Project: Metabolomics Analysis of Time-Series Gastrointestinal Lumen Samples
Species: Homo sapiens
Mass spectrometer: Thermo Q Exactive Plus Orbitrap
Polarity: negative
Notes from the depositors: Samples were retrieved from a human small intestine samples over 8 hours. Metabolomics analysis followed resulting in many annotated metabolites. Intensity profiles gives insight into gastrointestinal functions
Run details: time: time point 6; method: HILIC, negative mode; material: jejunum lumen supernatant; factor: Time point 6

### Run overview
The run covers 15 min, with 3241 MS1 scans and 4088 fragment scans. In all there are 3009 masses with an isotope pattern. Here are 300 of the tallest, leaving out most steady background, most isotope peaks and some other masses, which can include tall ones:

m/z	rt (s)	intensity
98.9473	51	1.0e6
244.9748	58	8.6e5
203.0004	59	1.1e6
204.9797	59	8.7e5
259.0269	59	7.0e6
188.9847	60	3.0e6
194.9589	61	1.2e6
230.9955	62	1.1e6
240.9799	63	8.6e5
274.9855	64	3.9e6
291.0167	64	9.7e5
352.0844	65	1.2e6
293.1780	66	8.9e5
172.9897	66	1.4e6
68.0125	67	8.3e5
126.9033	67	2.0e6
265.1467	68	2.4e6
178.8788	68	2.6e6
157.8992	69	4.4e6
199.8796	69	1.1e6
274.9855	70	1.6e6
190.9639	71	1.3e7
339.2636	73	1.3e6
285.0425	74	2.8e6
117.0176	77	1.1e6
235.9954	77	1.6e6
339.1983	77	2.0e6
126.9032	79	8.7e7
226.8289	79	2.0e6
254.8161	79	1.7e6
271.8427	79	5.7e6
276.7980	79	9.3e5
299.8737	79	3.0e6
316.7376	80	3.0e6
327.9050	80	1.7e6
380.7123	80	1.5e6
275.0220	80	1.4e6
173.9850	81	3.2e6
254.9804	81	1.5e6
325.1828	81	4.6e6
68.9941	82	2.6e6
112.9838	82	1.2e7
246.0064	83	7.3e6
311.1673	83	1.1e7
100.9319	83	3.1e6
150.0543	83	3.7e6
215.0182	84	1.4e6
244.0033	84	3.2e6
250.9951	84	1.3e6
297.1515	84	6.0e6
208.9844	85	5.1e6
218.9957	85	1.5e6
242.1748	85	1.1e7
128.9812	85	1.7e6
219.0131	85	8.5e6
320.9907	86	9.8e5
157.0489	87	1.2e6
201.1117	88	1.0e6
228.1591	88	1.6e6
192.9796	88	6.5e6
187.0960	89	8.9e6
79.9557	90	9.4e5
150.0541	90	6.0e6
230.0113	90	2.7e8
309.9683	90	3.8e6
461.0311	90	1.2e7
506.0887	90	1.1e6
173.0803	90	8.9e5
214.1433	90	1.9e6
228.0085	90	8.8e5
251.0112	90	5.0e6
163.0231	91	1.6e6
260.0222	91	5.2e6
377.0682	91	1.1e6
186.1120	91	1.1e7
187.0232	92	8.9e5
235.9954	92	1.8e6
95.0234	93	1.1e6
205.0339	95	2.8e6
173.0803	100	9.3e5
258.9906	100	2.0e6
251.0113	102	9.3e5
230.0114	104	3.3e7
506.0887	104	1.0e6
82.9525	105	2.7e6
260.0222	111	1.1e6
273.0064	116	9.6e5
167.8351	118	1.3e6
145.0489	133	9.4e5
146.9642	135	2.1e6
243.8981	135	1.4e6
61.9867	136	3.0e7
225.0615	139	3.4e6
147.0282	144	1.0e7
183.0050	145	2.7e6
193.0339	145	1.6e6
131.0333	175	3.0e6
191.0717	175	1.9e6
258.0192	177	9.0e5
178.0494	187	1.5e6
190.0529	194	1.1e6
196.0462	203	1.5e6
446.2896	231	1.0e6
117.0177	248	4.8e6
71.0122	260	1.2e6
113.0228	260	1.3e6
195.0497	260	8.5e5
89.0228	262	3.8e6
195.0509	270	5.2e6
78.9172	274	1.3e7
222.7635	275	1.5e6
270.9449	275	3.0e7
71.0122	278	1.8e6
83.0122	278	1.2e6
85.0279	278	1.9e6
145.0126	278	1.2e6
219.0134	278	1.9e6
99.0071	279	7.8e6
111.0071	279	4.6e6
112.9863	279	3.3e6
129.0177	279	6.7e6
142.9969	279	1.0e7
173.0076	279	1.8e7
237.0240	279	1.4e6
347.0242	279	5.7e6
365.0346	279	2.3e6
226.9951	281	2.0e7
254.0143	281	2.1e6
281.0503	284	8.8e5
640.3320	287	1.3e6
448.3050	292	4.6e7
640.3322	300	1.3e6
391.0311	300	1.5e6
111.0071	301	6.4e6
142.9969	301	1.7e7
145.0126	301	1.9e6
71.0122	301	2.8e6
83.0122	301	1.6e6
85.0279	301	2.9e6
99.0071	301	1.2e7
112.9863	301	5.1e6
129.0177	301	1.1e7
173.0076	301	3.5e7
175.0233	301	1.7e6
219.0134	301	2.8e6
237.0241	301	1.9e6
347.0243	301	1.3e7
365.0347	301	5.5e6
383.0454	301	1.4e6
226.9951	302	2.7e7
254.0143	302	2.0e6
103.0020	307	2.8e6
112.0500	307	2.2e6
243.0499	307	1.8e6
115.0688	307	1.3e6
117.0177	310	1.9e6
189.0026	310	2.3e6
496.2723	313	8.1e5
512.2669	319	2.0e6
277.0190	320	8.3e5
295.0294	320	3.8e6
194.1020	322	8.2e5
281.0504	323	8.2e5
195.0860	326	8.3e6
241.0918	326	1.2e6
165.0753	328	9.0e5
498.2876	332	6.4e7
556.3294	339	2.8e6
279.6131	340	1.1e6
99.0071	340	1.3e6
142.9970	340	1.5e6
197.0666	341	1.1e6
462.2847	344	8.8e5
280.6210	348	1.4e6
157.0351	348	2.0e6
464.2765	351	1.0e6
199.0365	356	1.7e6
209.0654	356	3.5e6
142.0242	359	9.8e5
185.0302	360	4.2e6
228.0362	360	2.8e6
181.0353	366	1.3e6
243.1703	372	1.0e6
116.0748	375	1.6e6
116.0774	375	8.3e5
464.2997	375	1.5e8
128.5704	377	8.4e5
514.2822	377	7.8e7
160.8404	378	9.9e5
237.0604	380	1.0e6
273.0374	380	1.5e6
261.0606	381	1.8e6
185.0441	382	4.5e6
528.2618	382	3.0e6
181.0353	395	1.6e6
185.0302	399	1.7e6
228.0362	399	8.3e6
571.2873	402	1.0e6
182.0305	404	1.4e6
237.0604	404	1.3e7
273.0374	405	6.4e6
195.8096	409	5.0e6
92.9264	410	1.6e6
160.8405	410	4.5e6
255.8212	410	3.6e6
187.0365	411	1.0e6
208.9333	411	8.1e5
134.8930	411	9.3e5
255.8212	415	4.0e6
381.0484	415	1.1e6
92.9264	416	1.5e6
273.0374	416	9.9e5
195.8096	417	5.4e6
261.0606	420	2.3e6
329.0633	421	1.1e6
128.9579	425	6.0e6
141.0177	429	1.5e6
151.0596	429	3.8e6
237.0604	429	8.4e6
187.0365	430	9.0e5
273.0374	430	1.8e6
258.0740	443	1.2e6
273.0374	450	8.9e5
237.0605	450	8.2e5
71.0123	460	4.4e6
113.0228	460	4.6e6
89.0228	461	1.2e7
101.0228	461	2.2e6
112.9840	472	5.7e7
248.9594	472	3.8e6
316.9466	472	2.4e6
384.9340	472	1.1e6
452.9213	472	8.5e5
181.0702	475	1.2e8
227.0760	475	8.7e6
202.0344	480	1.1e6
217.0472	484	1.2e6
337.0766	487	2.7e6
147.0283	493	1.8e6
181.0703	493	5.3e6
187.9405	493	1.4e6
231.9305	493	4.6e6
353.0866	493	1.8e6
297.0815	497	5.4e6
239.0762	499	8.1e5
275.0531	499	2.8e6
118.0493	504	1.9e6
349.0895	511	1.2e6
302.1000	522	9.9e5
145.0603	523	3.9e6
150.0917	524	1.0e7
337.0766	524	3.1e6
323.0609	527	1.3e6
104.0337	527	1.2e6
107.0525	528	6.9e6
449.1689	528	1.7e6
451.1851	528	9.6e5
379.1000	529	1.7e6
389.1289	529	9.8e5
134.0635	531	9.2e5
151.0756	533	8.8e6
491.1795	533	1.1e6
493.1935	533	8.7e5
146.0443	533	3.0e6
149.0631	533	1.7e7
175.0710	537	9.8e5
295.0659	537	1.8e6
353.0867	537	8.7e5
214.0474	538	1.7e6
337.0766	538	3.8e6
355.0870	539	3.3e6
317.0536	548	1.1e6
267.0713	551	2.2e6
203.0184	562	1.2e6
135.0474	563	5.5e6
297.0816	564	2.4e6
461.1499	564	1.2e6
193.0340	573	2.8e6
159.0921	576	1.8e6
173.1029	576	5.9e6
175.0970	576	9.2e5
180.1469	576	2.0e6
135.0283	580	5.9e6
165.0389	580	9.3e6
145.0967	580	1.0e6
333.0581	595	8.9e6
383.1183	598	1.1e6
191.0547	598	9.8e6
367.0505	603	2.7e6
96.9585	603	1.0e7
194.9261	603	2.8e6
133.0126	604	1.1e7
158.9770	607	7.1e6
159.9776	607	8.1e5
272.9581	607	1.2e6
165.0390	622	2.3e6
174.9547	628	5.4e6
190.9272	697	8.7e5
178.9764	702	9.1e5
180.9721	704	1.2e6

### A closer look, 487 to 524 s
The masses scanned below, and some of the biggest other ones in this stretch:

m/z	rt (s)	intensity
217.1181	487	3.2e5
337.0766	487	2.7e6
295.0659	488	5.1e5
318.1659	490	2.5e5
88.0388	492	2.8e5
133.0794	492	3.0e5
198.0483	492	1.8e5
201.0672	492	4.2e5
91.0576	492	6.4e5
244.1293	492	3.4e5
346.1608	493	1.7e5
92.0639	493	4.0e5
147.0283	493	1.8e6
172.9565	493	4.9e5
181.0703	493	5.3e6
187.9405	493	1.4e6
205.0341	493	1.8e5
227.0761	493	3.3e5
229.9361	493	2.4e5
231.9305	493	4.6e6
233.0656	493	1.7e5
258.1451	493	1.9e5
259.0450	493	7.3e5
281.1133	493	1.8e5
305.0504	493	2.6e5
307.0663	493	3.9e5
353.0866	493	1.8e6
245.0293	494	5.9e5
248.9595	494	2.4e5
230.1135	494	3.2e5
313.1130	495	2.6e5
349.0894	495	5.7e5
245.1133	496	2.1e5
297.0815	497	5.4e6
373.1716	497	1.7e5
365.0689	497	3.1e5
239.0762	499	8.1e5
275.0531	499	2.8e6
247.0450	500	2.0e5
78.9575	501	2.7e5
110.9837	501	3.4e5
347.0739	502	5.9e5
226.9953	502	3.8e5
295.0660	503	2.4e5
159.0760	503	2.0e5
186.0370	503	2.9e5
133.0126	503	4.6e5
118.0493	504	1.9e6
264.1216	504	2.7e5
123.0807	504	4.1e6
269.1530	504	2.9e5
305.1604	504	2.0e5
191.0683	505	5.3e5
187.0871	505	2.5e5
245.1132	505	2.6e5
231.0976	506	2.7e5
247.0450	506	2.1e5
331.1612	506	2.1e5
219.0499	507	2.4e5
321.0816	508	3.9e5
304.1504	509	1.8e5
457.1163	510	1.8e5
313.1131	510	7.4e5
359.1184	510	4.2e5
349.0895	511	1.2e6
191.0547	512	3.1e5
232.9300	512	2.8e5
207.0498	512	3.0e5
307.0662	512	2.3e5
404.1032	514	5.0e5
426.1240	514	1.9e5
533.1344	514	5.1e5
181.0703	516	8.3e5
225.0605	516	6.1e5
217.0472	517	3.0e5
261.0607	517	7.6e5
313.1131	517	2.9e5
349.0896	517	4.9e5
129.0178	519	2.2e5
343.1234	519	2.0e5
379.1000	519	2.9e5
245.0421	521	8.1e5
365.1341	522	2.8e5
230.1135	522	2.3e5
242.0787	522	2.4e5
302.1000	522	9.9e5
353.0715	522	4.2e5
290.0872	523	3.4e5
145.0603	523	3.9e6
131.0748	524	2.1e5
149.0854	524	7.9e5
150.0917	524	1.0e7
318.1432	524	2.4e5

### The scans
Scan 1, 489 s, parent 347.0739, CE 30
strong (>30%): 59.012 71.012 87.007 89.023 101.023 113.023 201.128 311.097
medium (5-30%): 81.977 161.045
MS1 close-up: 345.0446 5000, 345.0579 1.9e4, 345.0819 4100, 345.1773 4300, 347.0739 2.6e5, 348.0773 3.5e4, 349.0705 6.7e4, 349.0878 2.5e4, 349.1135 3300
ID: Best ion formula, uncertain: C11H20ClO10-.
Annotated peaks: 59.012: C2H3O2- | 71.012: C3H3O2- | 87.007: C3H3O3- | 89.023: C3H5O3- | 101.023: C4H5O3- | 113.023: C5H5O3- | 161.045: C6H9O5- | 311.097: C11H19O10-
Possible structures for C11H20O10 [M+Cl]- (probability): Arabino-galactose, OCC1OC(O)C(O)C(OC2OCC(O)C(O)C2O)C1O (0.04) | Vicianose, OC1COC(OCC2OC(O)C(O)C(O)C2O)C(O)C1O (0.04) | beta-Gal-(1->3)-Ara, OCC1OC(OC2C(O)COC(O)C2O)C(O)C(O)C1O (0.03) | something else (0.89)

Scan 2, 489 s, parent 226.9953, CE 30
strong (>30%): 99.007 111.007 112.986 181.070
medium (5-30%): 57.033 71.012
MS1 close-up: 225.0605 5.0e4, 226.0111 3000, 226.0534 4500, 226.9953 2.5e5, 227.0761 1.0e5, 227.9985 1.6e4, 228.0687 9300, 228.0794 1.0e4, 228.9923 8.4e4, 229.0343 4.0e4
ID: Ion C6H8ClO7-, likely [M-H]- of C6H9ClO7; structure open. A better scan would help confirm this.
Annotated peaks: 57.033: C3H5O- | 71.012: C3H3O2- | 99.007: C4H3O3- | 111.007: C5H3O3- | 112.986: C4HO4-
Possible structures (probability): O=C1OC(C(O)CO)C2(O)OC12O as [M+Cl]- (0.06) | 5-[(1S)-1,2-dihydroxyethyl]-4-hydroperoxyoxolane-2,3-dione, O=C1OC(C(O)CO)C(OO)C1=O as [M+Cl]- (0.05) | 5-[(1S)-1,2-dihydroxyethyl]-3,3-dihydroxyoxolane-2,4-dione, O=C1OC(C(O)CO)C(=O)C1(O)O as [M+Cl]- (0.05) | O=C(O)C(O)C(O)C(Cl)C(O)C(=O)O as [M-H]- (in silico) (0.03) | something else (0.81)

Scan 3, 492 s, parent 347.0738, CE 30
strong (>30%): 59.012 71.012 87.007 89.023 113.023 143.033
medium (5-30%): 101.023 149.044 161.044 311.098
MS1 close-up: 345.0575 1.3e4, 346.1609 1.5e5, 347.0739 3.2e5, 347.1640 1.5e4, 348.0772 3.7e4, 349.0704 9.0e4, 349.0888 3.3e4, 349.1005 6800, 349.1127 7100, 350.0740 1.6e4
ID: Level 3: related to the [M+Cl]- ion of Palatinose, OCC1OC(OCC2OC(O)(CO)C(O)C2O)C(O)C(O)C1O, with -CH2O (-30.0106 Da). So [M+Cl]- of C11H20O10. The formula is firmer than the structure.
Annotated peaks: 59.012: C2H3O2- | 71.012: C3H3O2- | 87.007: C3H3O3- | 89.023: C3H5O3- | 101.023: C4H5O3- | 113.023: C5H5O3- | 143.033: C6H7O4- | 149.044: C5H9O5- | 161.044: C6H9O5- | 311.098: C11H19O10-

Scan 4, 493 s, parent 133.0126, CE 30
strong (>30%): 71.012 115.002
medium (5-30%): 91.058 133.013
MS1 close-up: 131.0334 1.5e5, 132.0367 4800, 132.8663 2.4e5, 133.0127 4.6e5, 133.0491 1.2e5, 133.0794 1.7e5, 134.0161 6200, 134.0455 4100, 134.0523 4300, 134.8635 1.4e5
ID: Composition C4H5O5-; not identified further.
Annotated peaks: 71.012: C3H3O2- | 115.002: C4H3O4- | 133.013: precursor

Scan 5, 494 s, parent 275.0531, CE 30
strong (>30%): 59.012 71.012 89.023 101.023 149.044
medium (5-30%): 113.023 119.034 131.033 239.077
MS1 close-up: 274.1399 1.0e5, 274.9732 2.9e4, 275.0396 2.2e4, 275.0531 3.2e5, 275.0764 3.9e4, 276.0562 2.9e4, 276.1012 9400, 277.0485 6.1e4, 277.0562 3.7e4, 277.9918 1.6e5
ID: Best ion formula, uncertain: C8H16ClO8-.
Annotated peaks: 59.012: C2H3O2- | 71.012: C3H3O2- | 89.023: C3H5O3- | 101.023: C4H5O3- | 113.023: C5H5O3- | 119.034: C4H7O4- | 131.033: C5H7O4- | 149.044: C5H9O5- | 239.077: C8H15O8-
Possible structures for C8H16O8 [M+Cl]- (probability): OCC(O)C(O)C1OC(O)(CO)C(O)C1O (0.30) | OCC(O)C1OC(O)C(O)(CO)C(O)C1O (0.04) | glycero-galacto-Octulose, OCC(O)C1OC(O)(CO)C(O)C(O)C1O (0.03) | something else (0.63)

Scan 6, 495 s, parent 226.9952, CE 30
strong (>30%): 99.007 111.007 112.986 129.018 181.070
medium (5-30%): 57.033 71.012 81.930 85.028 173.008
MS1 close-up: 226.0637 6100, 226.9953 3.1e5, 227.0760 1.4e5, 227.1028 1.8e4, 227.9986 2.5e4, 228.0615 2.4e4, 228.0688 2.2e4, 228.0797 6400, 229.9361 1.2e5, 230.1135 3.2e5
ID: Ion C6H8ClO7-, likely [M-H]- of C6H9ClO7; structure open. A better scan would help confirm this.
Annotated peaks: 57.033: C3H5O- | 71.012: C3H3O2- | 85.028: C4H5O2- | 99.007: C4H3O3- | 111.007: C5H3O3- | 112.986: C4HO4- | 129.018: C5H5O4- | 173.008: C6H5O6-
Possible structures (probability): O=C1OC(C(O)CO)C2(O)OC12O as [M+Cl]- (0.06) | 5-[(1S)-1,2-dihydroxyethyl]-4-hydroperoxyoxolane-2,3-dione, O=C1OC(C(O)CO)C(OO)C1=O as [M+Cl]- (0.05) | 5-[(1S)-1,2-dihydroxyethyl]-3,3-dihydroxyoxolane-2,4-dione, O=C1OC(C(O)CO)C(=O)C1(O)O as [M+Cl]- (0.05) | O=C(O)C(O)C(O)C(Cl)C(O)C(=O)O as [M-H]- (in silico) (0.03) | something else (0.81)

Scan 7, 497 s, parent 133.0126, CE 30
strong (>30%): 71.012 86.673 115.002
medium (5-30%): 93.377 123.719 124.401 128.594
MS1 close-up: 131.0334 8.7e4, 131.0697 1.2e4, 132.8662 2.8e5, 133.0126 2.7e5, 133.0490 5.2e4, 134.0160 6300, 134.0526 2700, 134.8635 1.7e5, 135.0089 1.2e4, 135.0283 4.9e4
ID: Composition C4H5O5-; not identified further. The spectrum may be mixed.
Annotated peaks: 71.012: C3H3O2- | 115.002: C4H3O4-

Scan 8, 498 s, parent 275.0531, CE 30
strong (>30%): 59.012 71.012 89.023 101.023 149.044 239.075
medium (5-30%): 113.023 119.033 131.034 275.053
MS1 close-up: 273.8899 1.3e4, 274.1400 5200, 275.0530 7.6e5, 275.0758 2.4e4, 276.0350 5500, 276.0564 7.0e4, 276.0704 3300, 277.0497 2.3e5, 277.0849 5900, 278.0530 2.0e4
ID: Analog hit: Perseitol | OCC(O)C(O)C(O)C(O)C(O)CO | [M+Cl]- | delta +27.9949 | +CO. Formula C8H16O8, [M+Cl]-. The link is tentative.
Annotated peaks: 59.012: C2H3O2- | 71.012: C3H3O2- | 89.023: C3H5O3- | 101.023: C4H5O3- | 113.023: C5H5O3- | 119.033: C4H7O4- | 131.034: C5H7O4- | 149.044: C5H9O5- | 239.075: C8H15O8- | 275.053: precursor

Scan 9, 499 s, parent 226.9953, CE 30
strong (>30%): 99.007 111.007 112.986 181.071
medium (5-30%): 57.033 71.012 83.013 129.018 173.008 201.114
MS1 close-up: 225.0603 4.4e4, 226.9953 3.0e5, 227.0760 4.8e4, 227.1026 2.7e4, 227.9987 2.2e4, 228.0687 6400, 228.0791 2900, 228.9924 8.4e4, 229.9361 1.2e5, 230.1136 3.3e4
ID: Ion C6H8ClO7-, likely [M-H]- of C6H9ClO7; structure open. A better scan would help confirm this.
Annotated peaks: 57.033: C3H5O- | 71.012: C3H3O2- | 83.013: C4H3O2- | 99.007: C4H3O3- | 111.007: C5H3O3- | 112.986: C4HO4- | 129.018: C5H5O4- | 173.008: C6H5O6-
Possible structures (probability): O=C1OC(C(O)CO)C2(O)OC12O as [M+Cl]- (0.06) | 5-[(1S)-1,2-dihydroxyethyl]-4-hydroperoxyoxolane-2,3-dione, O=C1OC(C(O)CO)C(OO)C1=O as [M+Cl]- (0.05) | 5-[(1S)-1,2-dihydroxyethyl]-3,3-dihydroxyoxolane-2,4-dione, O=C1OC(C(O)CO)C(=O)C1(O)O as [M+Cl]- (0.05) | O=C(O)C(O)C(O)C(Cl)C(O)C(=O)O as [M-H]- (in silico) (0.03) | something else (0.81)

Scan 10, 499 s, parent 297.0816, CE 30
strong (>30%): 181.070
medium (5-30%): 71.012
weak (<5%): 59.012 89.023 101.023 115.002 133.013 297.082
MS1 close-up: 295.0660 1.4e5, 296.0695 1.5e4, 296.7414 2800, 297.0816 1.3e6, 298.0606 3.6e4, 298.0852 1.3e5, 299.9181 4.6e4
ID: Ion C10H17O10-, likely [M-H]- of C10H18O10; structure open.
Annotated peaks: 71.012: C3H3O2- | 101.023: C4H5O3- | 181.070: C6H13O6- | 297.082: precursor
Possible structures for C10H18O10 [M-H]- (probability): O=C(O)CC(OCC(O)C(O)C(O)C(O)CO)C(=O)O (0.25) | O=C(O)CC(O)C(=O)OCC(O)C(O)C(O)C(O)CO (0.22) | O=C(CC(O)C(=O)O)OCC(O)C(O)C(O)C(O)CO (0.11) | something else (0.42)

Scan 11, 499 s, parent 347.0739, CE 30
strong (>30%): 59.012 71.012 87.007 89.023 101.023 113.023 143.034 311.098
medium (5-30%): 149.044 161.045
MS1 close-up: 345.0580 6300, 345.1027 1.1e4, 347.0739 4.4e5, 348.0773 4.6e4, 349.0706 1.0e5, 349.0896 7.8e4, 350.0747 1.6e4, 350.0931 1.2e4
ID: Best ion formula, uncertain: C11H20ClO10-.
Annotated peaks: 59.012: C2H3O2- | 71.012: C3H3O2- | 87.007: C3H3O3- | 89.023: C3H5O3- | 101.023: C4H5O3- | 113.023: C5H5O3- | 143.034: C6H7O4- | 149.044: C5H9O5- | 161.045: C6H9O5- | 311.098: C11H19O10-
Possible structures for C11H20O10 [M+Cl]- (probability): Arabino-galactose, OCC1OC(O)C(O)C(OC2OCC(O)C(O)C2O)C1O (0.04) | Vicianose, OC1COC(OCC2OC(O)C(O)C(O)C2O)C(O)C1O (0.04) | beta-Gal-(1->3)-Ara, OCC1OC(OC2C(O)COC(O)C2O)C(O)C(O)C1O (0.03) | something else (0.89)

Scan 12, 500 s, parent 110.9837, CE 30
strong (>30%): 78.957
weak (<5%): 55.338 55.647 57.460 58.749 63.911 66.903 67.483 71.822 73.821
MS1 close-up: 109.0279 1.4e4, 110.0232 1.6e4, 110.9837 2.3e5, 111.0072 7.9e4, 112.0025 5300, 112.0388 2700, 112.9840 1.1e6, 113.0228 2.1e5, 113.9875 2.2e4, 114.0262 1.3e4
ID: Tentatively Methyl dihydrogen phosphate, COP(=O)(O)O (CH5O4P, [M-H]-).
Annotated peaks: 78.957: O3P-
Possible structures for CH5O4P [M-H]- (probability): Methyl dihydrogen phosphate, COP(=O)(O)O (0.51) | (Hydroxymethyl)phosphonic acid, O=P(O)(O)CO (0.11) | something else (0.38)

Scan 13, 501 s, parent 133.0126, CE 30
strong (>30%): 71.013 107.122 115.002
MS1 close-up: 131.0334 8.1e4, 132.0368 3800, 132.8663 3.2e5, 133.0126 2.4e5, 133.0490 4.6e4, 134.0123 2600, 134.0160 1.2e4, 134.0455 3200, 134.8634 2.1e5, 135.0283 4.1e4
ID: Composition C4H5O5-; not identified further.
Annotated peaks: 71.013: C3H3O2- | 115.002: C4H3O4-

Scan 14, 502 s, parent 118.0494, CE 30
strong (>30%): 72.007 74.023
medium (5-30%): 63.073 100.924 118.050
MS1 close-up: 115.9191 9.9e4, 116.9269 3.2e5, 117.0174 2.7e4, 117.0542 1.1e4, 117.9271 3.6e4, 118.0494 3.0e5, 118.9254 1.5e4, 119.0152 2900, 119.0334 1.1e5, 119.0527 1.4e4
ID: C4H9NO3, seen as [M-H]-; assigned to threonine, CC(O)C(N)C(=O)O.
Annotated peaks: 72.007: C2H2NO2- | 74.023: C2H4NO2- glycinate | 118.050: precursor
Possible structures for C4H9NO3 [M-H]- (probability): threonine, CC(O)C(N)C(=O)O (0.93) | something else (0.07)

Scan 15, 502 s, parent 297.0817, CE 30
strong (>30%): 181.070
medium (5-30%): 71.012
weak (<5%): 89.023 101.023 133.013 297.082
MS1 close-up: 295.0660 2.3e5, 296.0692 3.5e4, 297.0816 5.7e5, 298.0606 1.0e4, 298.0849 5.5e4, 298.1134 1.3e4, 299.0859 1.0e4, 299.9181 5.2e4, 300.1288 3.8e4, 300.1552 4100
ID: Ion C10H17O10-, likely [M-H]- of C10H18O10; structure open.
Annotated peaks: 71.012: C3H3O2- | 133.013: C4H5O5- | 181.070: C6H13O6- | 297.082: precursor
Possible structures for C10H18O10 [M-H]- (probability): O=C(O)CC(OCC(O)C(O)C(O)C(O)CO)C(=O)O (0.25) | O=C(O)CC(O)C(=O)OCC(O)C(O)C(O)C(O)CO (0.22) | O=C(CC(O)C(=O)O)OCC(O)C(O)C(O)C(O)CO (0.11) | something else (0.42)

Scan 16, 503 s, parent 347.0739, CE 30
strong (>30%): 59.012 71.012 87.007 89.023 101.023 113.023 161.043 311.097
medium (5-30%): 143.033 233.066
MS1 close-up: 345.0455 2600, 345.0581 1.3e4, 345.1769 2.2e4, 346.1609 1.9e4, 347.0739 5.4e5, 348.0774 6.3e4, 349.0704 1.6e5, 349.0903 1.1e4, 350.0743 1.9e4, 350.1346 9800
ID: Best ion formula, uncertain: C11H20ClO10-.
Annotated peaks: 59.012: C2H3O2- | 71.012: C3H3O2- | 87.007: C3H3O3- | 89.023: C3H5O3- | 101.023: C4H5O3- | 113.023: C5H5O3- | 143.033: C6H7O4- | 161.043: C6H9O5- | 233.066: C9H13O7- | 311.097: C11H19O10-
Possible structures for C11H20O10 [M+Cl]- (probability): Arabino-galactose, OCC1OC(O)C(O)C(OC2OCC(O)C(O)C2O)C1O (0.04) | Vicianose, OC1COC(OCC2OC(O)C(O)C(O)C2O)C(O)C1O (0.04) | beta-Gal-(1->3)-Ara, OCC1OC(OC2C(O)COC(O)C2O)C(O)C(O)C1O (0.03) | something else (0.89)

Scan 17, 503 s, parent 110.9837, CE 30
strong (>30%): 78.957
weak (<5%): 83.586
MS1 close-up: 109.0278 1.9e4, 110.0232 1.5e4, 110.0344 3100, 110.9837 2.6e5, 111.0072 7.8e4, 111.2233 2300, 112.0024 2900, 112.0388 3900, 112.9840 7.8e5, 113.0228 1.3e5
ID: Ion CH4O4P-, likely [M-H]- of CH5O4P; structure open. A better scan would help confirm this.
Annotated peaks: 78.957: O3P-
Possible structures for CH5O4P [M-H]- (probability): Methyl dihydrogen phosphate, COP(=O)(O)O (0.41) | (Hydroxymethyl)phosphonic acid, O=P(O)(O)CO (0.09) | something else (0.50)

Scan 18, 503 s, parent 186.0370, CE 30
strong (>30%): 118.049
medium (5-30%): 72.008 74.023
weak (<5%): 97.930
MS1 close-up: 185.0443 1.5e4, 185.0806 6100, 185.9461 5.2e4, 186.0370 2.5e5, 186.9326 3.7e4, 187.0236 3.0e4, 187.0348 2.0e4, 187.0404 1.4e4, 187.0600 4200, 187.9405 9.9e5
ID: Comes out with scan 14, and the two masses fit one molecule, C4H9NO3, as [M-H]- there and [M-H+HCOONa]- here. That would make the ion C5H9NNaO5-.
Annotated peaks: 74.023: C2H4NO2- | 118.049: C4H8NO3-

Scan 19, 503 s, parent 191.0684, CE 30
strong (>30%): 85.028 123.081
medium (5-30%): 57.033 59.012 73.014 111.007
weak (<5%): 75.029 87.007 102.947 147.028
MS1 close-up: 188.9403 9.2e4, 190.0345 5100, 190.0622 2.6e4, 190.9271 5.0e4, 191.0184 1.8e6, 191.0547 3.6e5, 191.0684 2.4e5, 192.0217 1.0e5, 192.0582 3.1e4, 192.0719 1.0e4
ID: Candidate ion formulas, none certain: C11H11O3- 0.66. The first would be C11H12O3 as [M-H]-. If C11H11O3-: peaks explained: 111.007 C5H3O3-, 85.028 C4H5O2-, 59.012 C2H3O2-, 57.033 C3H5O-. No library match. The spectrum may be mixed.

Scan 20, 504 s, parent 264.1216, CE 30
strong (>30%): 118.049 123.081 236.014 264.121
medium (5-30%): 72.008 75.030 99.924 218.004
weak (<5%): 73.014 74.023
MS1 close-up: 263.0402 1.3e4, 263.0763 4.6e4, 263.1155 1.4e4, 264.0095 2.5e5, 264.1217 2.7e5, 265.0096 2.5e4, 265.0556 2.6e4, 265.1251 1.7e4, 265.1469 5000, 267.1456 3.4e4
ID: By mass alone: 118.049 C4H8NO3-, 72.008 C2H2NO2-. No formula scored well. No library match.

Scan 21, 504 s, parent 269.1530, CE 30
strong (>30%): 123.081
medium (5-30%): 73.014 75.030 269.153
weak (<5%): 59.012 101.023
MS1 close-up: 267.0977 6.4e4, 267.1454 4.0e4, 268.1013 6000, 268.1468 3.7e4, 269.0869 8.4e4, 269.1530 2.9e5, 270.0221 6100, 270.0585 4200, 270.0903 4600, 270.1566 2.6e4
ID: Best ion formula, uncertain: C18H21O2-.
Annotated peaks: 123.081: C8H11O- | 269.153: precursor

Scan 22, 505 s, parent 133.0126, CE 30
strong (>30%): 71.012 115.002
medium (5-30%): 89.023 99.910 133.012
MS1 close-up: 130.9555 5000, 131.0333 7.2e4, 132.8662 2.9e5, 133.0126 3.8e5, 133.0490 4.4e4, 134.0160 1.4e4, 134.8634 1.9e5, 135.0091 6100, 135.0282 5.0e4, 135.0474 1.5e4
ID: Composition C4H5O5-; not identified further.
Annotated peaks: 71.012: C3H3O2- | 89.023: C3H5O3- | 115.002: C4H3O4- | 133.012: precursor

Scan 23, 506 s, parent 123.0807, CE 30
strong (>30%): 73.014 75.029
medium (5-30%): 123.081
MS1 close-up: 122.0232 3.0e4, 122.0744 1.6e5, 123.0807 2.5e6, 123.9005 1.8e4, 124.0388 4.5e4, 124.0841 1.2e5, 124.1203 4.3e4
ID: Best ion formula, uncertain: C8H11O-. A better scan would help confirm this. Much of the strong signal is not assigned to this ion.

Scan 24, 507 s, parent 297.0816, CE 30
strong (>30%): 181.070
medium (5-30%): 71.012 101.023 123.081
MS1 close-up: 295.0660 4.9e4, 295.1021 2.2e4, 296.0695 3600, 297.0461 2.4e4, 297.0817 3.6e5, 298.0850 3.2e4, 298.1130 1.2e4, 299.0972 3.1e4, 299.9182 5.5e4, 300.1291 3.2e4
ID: Ion C10H17O10-, likely [M-H]- of C10H18O10; structure open.
Annotated peaks: 71.012: C3H3O2- | 101.023: C4H5O3- | 123.081: C8H11O- | 181.070: C6H13O6-
Possible structures for C10H18O10 [M-H]- (probability): O=C(O)CC(OCC(O)C(O)C(O)C(O)CO)C(=O)O (0.25) | O=C(O)CC(O)C(=O)OCC(O)C(O)C(O)C(O)CO (0.22) | O=C(CC(O)C(=O)O)OCC(O)C(O)C(O)C(O)CO (0.11) | something else (0.42)

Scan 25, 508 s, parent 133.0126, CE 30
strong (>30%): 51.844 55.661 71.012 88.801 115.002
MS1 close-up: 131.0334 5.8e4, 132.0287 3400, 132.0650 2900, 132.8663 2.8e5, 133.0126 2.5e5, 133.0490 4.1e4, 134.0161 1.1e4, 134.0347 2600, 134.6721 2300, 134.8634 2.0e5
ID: Composition C4H5O5-; not identified further. The spectrum may be mixed.
Annotated peaks: 71.012: C3H3O2- | 115.002: C4H3O4-

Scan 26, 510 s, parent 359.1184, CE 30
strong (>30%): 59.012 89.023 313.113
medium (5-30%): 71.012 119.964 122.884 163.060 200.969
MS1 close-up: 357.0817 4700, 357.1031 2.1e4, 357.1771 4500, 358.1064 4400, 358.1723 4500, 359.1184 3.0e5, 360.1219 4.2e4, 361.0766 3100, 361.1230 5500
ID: Composition C12H23O12-; not identified further.
Annotated peaks: 59.012: C2H3O2- | 71.012: C3H3O2- | 89.023: C3H5O3- | 163.060: C6H11O5- | 313.113: C11H21O10-

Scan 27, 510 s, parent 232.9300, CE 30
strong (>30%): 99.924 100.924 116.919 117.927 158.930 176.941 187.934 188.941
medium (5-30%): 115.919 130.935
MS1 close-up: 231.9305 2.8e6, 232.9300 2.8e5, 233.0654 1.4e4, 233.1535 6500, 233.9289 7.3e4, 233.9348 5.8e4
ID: Likely inorganic or metal-containing ion.

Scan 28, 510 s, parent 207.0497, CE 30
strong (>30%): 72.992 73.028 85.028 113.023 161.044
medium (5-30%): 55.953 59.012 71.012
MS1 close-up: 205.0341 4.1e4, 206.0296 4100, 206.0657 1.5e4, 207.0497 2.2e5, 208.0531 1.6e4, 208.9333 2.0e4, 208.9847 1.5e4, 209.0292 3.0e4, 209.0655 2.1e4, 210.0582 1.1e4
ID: Composition C7H11O7-; not identified further.
Annotated peaks: 59.012: C2H3O2- | 71.012: C3H3O2- | 72.992: C2HO3- | 73.028: C3H5O2- | 85.028: C4H5O2- | 113.023: C5H5O3- | 161.044: C6H9O5-

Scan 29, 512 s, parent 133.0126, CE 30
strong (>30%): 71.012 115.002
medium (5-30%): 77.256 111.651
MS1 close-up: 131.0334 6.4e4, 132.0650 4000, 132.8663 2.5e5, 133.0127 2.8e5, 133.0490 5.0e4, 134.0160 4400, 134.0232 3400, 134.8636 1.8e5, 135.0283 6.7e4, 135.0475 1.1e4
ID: Composition C4H5O5-; not identified further. The spectrum may be mixed.
Annotated peaks: 71.012: C3H3O2- | 115.002: C4H3O4-

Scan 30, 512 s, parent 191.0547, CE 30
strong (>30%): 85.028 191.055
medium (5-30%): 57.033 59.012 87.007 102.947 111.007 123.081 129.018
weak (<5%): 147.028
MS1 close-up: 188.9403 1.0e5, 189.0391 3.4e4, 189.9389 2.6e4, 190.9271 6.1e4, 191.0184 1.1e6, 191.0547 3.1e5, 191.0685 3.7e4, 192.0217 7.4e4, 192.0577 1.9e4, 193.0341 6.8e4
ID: Tentative: Quinic acid (C7H12O6, [M-H]-), OC1CC(O)(C(=O)O)CC(O)C1O, or a close isomer. Belongs to Organic oxygen compounds > Organooxygen compounds.
Annotated peaks: 59.012: C2H3O2- | 85.028: C4H5O2- | 87.007: C3H3O3- | 191.055: precursor

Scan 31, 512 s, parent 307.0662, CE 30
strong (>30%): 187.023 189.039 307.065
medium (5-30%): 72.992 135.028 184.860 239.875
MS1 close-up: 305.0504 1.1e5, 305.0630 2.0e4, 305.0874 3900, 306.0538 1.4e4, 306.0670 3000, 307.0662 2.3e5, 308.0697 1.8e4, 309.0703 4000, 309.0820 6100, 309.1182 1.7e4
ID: Composition C11H15O10-; not identified further. This ion alone may not settle the call.
Annotated peaks: 72.992: C2HO3- | 135.028: C4H7O5- | 187.023: C7H7O6- | 189.039: C7H9O6- | 307.065: precursor

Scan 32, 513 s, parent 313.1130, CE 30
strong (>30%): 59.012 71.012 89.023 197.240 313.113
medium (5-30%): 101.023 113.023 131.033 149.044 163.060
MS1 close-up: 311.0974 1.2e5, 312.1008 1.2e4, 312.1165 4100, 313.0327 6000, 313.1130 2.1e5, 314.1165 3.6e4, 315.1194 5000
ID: Appears at about the same time as scan 26, and the two masses fit one molecule, C11H22O10, as [M+HCOO]- there and [M-H]- here. That would make the ion C11H21O10-.
Annotated peaks: 59.012: C2H3O2- | 71.012: C3H3O2- | 89.023: C3H5O3- | 101.023: C4H5O3- | 113.023: C5H5O3- | 131.033: C5H7O4- | 149.044: C5H9O5- | 163.060: C6H11O5- | 313.113: precursor
Possible structures for C11H22O10 [M-H]- (probability): OCC(O)C(O)C(OC1OCC(O)C(O)C1O)C(O)CO (in silico) (0.05) | OCC(O)C(O)C(O)C(O)COC1OCC(O)C(O)C1O (0.05) | something else (0.90)

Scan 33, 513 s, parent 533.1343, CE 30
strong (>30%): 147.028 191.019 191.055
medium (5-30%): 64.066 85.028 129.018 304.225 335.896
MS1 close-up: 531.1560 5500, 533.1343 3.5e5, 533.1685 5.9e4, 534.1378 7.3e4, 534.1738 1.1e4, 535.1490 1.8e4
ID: Ion C18H29O18-, likely [M-H]- of C18H30O18; structure open. A better scan would help confirm this.
Annotated peaks: 85.028: C4H5O2- | 129.018: C5H5O4- | 147.028: C5H7O5- | 191.019: C6H7O7- | 191.055: C7H11O6-

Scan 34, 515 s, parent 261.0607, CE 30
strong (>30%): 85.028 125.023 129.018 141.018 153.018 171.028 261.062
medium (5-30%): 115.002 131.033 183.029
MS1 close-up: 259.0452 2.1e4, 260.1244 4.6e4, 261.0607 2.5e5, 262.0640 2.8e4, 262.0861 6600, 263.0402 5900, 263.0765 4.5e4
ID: Ion C10H13O8-, likely [M-H]- of C10H14O8; structure open.
Annotated peaks: 85.028: C4H5O2- | 115.002: C4H3O4- | 125.023: C6H5O3- | 129.018: C5H5O4- | 131.033: C5H7O4- | 141.018: C6H5O4- | 153.018: C7H5O4- | 171.028: C7H7O5- | 183.029: C8H7O5- | 261.062: precursor

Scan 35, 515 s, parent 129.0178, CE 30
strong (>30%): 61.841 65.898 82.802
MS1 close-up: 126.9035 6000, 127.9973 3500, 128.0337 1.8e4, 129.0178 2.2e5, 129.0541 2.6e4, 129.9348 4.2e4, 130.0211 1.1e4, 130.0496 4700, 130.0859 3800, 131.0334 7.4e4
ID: Best ion formula, uncertain: C5H5O4-. A better scan would help confirm this. Much of the strong signal is not assigned to this ion.

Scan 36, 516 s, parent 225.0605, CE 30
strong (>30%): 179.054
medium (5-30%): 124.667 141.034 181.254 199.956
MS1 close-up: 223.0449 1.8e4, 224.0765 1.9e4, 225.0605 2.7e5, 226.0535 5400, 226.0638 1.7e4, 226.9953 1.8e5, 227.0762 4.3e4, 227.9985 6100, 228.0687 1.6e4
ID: Best ion formula, uncertain: C7H13O8-.
Annotated peaks: 179.054: C6H11O6-

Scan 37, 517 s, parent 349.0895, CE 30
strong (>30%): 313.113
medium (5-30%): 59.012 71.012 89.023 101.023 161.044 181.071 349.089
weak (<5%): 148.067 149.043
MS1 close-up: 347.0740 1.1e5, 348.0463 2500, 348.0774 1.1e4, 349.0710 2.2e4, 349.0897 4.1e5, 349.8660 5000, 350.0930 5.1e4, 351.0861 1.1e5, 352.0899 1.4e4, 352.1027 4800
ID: Ion C11H22ClO10-, likely [M+Cl]- of C11H22O10; structure open.
Annotated peaks: 59.012: C2H3O2- | 71.012: C3H3O2- | 89.023: C3H5O3- | 101.023: C4H5O3- | 149.043: C5H9O5- | 161.044: C6H9O5- | 181.071: C6H13O6- | 313.113: C11H21O10- | 349.089: precursor
Possible structures for C11H22O10 [M+Cl]- (probability): OCC(O)C(O)C(O)COC1OC(CO)C(O)C(O)C1O (0.08) | OCC(O)C(O)C(CO)OC1OC(C(O)CO)C(O)C1O (0.03) | something else (0.89)

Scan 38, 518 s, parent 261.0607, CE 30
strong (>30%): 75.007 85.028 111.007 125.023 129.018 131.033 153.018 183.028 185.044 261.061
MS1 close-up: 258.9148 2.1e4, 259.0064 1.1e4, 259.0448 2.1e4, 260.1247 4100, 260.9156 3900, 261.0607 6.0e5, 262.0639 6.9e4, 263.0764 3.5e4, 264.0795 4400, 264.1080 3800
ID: Ion C10H13O8-, likely [M-H]- of C10H14O8; structure open.
Annotated peaks: 75.007: C2H3O3- | 85.028: C4H5O2- | 111.007: C5H3O3- | 125.023: C6H5O3- | 129.018: C5H5O4- | 131.033: C5H7O4- | 153.018: C7H5O4- | 183.028: C8H7O5- | 185.044: C8H9O5- | 261.061: precursor

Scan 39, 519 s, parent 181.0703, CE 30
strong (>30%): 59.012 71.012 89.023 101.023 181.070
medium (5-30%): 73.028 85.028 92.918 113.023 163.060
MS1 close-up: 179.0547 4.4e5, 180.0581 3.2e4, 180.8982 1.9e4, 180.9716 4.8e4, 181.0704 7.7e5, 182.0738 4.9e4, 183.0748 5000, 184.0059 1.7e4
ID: Formula C6H14O6, ion [M-H]-. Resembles Mannitol (OCC(O)C(O)C(O)C(O)CO) but not peak for peak; possibly an isomer. Class: Organic oxygen compounds / Organooxygen compounds.
Annotated peaks: 59.012: C2H3O2- | 71.012: C3H3O2- | 73.028: C3H5O2- | 85.028: C4H5O2- | 89.023: C3H5O3- | 101.023: C4H5O3- | 113.023: C5H5O3- | 163.060: C6H11O5- | 181.070: precursor

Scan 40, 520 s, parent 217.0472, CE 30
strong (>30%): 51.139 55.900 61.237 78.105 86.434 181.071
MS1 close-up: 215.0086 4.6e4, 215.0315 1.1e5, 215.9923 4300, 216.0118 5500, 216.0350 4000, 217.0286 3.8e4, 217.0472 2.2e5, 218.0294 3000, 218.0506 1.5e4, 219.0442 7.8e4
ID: Composition C6H14ClO6-; not identified further. This ion alone may not settle the call. Much of the strong signal is not assigned to this ion.

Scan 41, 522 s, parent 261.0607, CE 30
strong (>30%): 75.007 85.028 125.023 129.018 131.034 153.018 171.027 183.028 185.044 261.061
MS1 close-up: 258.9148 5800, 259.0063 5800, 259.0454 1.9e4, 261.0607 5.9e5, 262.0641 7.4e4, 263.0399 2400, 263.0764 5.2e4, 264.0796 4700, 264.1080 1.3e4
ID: Ion C10H13O8-, likely [M-H]- of C10H14O8; structure open.
Annotated peaks: 75.007: C2H3O3- | 85.028: C4H5O2- | 125.023: C6H5O3- | 129.018: C5H5O4- | 131.034: C5H7O4- | 153.018: C7H5O4- | 171.027: C7H7O5- | 183.028: C8H7O5- | 185.044: C8H9O5- | 261.061: precursor

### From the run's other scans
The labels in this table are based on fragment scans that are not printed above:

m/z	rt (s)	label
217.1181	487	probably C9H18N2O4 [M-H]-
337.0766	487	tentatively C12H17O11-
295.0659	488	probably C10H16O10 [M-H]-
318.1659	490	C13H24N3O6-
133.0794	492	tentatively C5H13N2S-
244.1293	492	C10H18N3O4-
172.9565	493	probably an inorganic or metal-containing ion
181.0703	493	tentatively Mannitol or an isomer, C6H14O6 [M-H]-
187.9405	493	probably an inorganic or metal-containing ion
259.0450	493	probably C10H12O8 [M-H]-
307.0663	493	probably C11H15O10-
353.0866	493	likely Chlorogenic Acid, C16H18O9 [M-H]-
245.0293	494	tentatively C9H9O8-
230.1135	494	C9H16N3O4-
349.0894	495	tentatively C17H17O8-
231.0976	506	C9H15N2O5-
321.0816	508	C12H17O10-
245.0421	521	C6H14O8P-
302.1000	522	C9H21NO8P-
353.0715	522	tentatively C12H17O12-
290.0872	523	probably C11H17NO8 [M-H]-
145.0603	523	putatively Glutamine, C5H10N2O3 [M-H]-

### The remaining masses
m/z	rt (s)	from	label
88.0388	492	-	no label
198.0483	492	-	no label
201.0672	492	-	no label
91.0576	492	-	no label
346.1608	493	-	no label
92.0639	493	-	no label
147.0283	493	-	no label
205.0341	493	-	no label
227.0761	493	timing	probably [M+HCOO]- of the molecule that gives 181.0703 (tentatively Mannitol or an isomer)
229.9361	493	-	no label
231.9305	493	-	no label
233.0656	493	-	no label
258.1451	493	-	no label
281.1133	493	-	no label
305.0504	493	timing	probably [M+HCOO]- of the molecule that gives 259.0450 (C10H12O8)
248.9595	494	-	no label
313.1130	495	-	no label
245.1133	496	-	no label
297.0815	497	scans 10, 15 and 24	probably C10H18O10 [M-H]-
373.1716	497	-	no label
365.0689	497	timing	probably [M-H+HCOONa]- of the molecule that gives 297.0815 (C10H18O10)
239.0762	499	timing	probably [M-H]- of the molecule that gives 275.0531 (C8H16O8)
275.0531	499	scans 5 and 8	probably C8H16O8 [M+Cl]-
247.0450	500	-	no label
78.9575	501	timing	probably an in-source fragment of the molecule that gives 110.9837 (tentatively Methyl dihydrogen phosphate)
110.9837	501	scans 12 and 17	tentatively Methyl dihydrogen phosphate, CH5O4P [M-H]-
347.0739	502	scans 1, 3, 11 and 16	probably C11H20O10 [M+Cl]-
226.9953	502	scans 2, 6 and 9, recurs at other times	probably C6H9ClO7 [M-H]- (perhaps background, or a peak's tail)
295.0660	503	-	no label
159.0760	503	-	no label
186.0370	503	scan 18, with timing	probably [M-H+HCOONa]- of the molecule that gives 118.0493 (threonine)
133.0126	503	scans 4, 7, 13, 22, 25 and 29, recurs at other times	C4H5O5- (perhaps background, or a peak's tail)
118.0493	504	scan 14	threonine, C4H9NO3 [M-H]-
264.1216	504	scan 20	no label
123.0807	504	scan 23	tentatively C8H11O- (the spectrum may be mixed)
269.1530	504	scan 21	tentatively C18H21O2-
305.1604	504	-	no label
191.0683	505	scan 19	no label
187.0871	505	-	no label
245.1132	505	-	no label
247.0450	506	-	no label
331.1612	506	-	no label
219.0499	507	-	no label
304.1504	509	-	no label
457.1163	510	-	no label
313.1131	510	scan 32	probably C11H22O10 [M-H]-
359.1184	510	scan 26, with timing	probably [M+HCOO]- of the molecule that gives 313.1131 (C11H22O10)
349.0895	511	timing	probably [M+Cl]- of the molecule that gives 313.1131 (C11H22O10)
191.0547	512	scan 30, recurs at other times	tentatively Quinic acid or an isomer, C7H12O6 [M-H]- (perhaps background, or a peak's tail)
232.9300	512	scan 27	probably an inorganic or metal-containing ion
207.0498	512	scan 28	C7H11O7-
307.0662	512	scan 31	probably C11H15O10-
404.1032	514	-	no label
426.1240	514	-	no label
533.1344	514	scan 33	probably C18H30O18 [M-H]-
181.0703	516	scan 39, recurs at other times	tentatively Mannitol or an isomer, C6H14O6 [M-H]- (perhaps background, or a peak's tail)
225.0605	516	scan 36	tentatively C7H13O8-
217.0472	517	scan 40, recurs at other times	probably C6H14ClO6- (the spectrum may be mixed) (perhaps background, or a peak's tail)
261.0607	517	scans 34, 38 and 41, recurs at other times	probably C10H14O8 [M-H]- (perhaps background, or a peak's tail)
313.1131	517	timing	probably [M-H]- of the molecule that gives 349.0896 (C11H22O10)
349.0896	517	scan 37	probably C11H22O10 [M+Cl]-
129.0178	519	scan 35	tentatively C5H5O4- (the spectrum may be mixed)
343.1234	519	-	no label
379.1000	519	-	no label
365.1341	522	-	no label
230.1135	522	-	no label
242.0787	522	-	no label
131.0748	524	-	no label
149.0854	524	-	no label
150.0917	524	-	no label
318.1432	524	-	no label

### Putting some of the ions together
- At 493 s, 2 masses probably come from one molecule, tentatively Mannitol or an isomer (C6H14O6): 181.0703 [M-H]- and 227.0761 [M+HCOO]-.
- At 493 s, 2 masses probably come from one molecule, C10H12O8: 259.0450 [M-H]- and 305.0504 [M+HCOO]-.
- At 497 s, 2 masses probably come from one molecule, C10H18O10: 297.0815 [M-H]- and 365.0689 [M-H+HCOONa]-.
- At 499 s, 2 masses probably come from one molecule, C8H16O8: 275.0531 [M+Cl]- and 239.0762 [M-H]-.
- At 501 s, 2 masses probably come from one molecule, tentatively Methyl dihydrogen phosphate (CH5O4P): 110.9837 [M-H]- and 78.9575 fragment.
- At 504 s, 2 masses probably come from one molecule, threonine (C4H9NO3): 118.0493 [M-H]- and 186.0370 [M-H+HCOONa]-.
- At 510 s, 3 masses probably come from one molecule, C11H22O10: 313.1131 [M-H]-, 359.1184 [M+HCOO]- and 349.0895 [M+Cl]-.
- At 517 s, 2 masses probably come from one molecule, C11H22O10: 349.0896 [M+Cl]- and 313.1131 [M-H]-.